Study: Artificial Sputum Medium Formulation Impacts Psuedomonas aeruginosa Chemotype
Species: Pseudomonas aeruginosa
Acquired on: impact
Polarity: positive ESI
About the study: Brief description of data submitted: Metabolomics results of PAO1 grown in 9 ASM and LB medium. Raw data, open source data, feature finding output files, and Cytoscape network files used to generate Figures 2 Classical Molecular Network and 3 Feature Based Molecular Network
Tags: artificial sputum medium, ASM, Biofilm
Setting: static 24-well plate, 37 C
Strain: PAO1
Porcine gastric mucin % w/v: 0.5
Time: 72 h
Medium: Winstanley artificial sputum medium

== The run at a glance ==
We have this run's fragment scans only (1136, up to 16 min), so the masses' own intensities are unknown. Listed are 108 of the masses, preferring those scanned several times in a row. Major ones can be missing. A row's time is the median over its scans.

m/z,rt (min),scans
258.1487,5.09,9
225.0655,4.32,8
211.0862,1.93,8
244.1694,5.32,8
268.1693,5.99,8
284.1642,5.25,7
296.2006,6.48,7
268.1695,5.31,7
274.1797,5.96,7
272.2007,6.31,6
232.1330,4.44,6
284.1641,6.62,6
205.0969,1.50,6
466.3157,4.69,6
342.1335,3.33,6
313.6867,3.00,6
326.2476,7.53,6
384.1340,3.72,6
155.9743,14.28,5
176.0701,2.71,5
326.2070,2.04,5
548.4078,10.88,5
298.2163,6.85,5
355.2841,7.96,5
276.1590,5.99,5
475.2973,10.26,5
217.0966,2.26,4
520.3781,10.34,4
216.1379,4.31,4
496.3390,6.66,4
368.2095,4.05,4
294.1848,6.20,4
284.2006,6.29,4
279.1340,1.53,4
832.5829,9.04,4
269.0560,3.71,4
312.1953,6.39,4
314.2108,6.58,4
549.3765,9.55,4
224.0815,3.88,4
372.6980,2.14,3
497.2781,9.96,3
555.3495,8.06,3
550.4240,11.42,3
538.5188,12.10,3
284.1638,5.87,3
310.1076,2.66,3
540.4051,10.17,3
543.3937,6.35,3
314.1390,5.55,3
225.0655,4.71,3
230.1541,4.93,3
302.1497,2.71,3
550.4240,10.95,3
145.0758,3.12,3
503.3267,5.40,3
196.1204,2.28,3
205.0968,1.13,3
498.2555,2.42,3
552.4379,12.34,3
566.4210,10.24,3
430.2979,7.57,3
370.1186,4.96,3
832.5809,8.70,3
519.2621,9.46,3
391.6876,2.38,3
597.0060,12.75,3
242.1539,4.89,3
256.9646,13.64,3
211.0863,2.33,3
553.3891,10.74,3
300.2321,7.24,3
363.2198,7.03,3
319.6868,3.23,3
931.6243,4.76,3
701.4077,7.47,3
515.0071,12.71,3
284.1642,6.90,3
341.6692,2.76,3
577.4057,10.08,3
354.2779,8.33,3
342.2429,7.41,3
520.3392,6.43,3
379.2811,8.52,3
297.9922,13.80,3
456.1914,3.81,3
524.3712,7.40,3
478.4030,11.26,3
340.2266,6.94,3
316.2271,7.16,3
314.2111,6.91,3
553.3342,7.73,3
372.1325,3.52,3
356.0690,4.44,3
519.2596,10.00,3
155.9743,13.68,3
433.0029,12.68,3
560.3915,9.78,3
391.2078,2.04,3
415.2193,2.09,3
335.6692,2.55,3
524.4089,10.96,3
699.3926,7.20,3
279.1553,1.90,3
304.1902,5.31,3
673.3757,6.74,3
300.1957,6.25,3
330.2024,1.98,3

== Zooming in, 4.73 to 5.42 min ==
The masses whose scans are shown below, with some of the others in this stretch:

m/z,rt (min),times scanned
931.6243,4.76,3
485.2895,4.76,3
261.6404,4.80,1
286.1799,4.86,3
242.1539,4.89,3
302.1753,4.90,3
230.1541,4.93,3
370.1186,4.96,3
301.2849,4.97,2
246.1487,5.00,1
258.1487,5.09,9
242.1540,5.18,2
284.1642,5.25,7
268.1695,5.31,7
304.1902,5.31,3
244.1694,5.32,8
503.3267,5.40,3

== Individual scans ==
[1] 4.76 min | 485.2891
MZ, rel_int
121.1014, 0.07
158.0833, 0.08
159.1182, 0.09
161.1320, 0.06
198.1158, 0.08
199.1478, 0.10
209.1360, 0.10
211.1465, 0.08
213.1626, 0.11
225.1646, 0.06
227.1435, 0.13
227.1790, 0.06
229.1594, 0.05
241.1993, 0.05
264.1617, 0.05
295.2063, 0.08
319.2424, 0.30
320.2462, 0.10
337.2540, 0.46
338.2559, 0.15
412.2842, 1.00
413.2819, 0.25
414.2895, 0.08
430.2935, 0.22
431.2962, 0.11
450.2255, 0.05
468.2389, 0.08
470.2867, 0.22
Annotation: Tentative composition C22H46O9P+. The call may need more than this one scan. Much of the strong signal is not assigned to this ion.

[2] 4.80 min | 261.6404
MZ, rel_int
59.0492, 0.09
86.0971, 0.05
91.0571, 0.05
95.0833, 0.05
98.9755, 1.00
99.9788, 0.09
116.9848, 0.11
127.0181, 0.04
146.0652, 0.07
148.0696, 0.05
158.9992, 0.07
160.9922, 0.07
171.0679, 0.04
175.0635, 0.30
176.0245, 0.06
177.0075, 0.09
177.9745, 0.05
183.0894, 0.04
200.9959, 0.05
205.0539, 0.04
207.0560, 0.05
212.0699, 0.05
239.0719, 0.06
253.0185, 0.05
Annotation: Likely inorganic or metal-containing ion. Estimated probability 0.80.

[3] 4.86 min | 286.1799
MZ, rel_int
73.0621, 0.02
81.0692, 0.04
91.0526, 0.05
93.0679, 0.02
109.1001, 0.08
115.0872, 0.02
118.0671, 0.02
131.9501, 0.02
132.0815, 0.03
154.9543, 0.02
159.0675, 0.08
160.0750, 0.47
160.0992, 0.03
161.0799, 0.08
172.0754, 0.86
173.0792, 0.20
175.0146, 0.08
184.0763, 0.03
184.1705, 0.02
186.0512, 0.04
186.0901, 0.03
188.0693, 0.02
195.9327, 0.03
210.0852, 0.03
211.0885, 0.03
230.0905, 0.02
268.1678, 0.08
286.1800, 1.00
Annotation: Ion C18H24NO2+, likely [M+H]+ of C18H23NO2; structure open. A better scan would help confirm this. Estimated probability 0.75.
Fragment ions: 81.0692: C6H9+; 109.1001: C8H13+; 160.0750: C10H10NO+; 172.0754: C11H10NO+; 286.1800: C18H24NO2+ (precursor)

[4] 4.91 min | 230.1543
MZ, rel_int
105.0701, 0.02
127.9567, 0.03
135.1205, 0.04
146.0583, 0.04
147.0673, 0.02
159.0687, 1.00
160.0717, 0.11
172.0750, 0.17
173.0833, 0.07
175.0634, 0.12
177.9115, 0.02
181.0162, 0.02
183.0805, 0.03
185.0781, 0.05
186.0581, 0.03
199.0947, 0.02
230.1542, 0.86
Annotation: Ion formula C15H20NO+; adduct and structure open. A better scan would help confirm this.

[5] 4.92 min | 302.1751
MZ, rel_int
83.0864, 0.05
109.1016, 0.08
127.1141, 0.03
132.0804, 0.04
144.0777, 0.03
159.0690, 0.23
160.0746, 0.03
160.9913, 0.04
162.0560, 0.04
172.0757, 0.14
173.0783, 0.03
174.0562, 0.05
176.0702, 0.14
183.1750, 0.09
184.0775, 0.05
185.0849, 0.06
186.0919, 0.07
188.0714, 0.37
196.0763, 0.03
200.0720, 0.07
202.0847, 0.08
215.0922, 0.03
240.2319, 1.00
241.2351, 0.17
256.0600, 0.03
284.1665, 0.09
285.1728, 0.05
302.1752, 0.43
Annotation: Ion formula C18H24NO3+; adduct and structure open. A better scan would help confirm this.

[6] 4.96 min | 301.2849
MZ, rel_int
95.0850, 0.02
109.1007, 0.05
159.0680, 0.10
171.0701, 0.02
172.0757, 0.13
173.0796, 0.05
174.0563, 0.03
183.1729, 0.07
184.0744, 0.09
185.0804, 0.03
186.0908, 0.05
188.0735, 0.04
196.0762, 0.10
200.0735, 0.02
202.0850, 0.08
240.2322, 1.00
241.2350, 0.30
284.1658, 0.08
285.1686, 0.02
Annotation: Tentatively lauramidopropyl dimethylamine oxide, CCCCCCCCCCCC(=O)NCCC[N+](C)(C)[O-] or a related isomer (C17H36N2O2, [M+H]+). Estimated probability 0.57.
Fragment ions: 109.1007: C8H13+; 240.2322: C15H30NO+ loss of C2H7NO

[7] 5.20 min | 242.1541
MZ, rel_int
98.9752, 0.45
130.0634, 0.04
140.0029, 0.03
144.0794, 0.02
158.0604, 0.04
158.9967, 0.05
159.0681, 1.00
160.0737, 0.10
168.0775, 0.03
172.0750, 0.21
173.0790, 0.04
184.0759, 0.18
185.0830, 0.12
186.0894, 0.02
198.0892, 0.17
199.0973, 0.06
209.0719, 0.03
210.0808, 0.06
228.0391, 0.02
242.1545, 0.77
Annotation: Ion formula C16H20NO+; adduct and structure open. Estimated probability 0.92. Likely class: Quinolines and derivatives. A better scan would help confirm this.
Fragment ions: 159.0681: C10H9NO+•; 172.0750: C11H10NO+ loss of C5H10; 184.0759: C12H10NO+ loss of C4H10; 185.0830: C12H11NO+•; 242.1545: C16H20NO+ (precursor)

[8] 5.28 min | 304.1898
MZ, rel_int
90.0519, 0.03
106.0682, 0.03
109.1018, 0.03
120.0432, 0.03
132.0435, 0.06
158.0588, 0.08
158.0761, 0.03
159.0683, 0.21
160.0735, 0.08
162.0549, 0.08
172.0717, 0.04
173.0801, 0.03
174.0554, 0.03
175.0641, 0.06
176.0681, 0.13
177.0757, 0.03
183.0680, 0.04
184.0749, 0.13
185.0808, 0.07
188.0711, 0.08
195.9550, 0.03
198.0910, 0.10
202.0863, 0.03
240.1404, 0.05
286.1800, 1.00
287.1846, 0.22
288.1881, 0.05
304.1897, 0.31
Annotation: Tentative composition C18H26NO3+. A better scan would help confirm this. Estimated probability 0.90.
Fragment ions: 132.0435: C8H6NO+; 158.0588: C10H8NO+; 159.0683: C10H9NO+•; 162.0549: C9H8NO2+; 188.0711: C11H10NO2+; 286.1800: C18H24NO2+ loss of H2O; 304.1897: C18H26NO3+ (precursor)

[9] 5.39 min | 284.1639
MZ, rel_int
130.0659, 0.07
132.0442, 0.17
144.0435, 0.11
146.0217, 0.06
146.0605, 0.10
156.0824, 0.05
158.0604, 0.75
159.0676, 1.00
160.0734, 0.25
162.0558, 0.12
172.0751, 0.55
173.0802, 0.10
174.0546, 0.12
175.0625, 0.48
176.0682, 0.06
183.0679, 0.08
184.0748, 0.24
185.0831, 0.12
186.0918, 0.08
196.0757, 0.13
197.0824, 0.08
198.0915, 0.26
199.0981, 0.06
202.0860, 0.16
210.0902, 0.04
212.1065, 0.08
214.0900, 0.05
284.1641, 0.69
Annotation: Ion C18H22NO2+, likely [M+H]+ of C18H21NO2; structure open. Estimated probability 0.83. Likely class: Quinolines and derivatives.
Candidates for C18H21NO2 [M+H]+, with the chance of each: 0.11 CCC=CCC=CCCc1cc(O)c2ccccc2[n+]1[O-] (in silico); 0.89 not listed
Fragment ions: 132.0442: C8H6NO+; 144.0435: C9H6NO+; 146.0605: C9H8NO+; 158.0604: C10H8NO+; 159.0676: C10H9NO+•; 172.0751: C11H10NO+; 174.0546: C10H8NO2+; 175.0625: C10H9NO2+•; 184.0748: C12H10NO+; 185.0831: C12H11NO+•; 186.0918: C12H12NO+ loss of C6H10O; 196.0757: C13H10NO+ loss of C5H12O; 198.0915: C13H12NO+ loss of C5H10O; 202.0860: C12H12NO2+ loss of C6H10; 210.0902: C14H12NO+ loss of C4H10O; 212.1065: C14H14NO+ loss of C4H8O; 284.1641: C18H22NO2+ (precursor)

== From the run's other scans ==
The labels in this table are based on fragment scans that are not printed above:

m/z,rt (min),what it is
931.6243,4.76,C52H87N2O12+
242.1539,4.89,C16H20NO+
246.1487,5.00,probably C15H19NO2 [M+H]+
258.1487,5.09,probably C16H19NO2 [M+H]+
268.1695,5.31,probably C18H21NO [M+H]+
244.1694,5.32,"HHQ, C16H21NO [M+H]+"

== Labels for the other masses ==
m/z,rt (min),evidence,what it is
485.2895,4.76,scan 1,tentatively C22H46O9P+ (the spectrum may be mixed)
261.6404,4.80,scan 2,probably an inorganic or metal-containing ion
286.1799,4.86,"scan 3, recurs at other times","probably C18H23NO2 [M+H]+ (perhaps background, or a peak's tail)"
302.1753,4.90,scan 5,probably C18H24NO3+
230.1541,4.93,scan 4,probably C15H20NO+
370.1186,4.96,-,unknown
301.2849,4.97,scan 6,"tentatively lauramidopropyl dimethylamine oxide or an isomer, C17H36N2O2 [M+H]+, usually a lab contaminant"
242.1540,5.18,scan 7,probably C16H20NO+
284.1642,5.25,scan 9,probably C18H21NO2 [M+H]+
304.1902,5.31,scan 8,tentatively C18H26NO3+
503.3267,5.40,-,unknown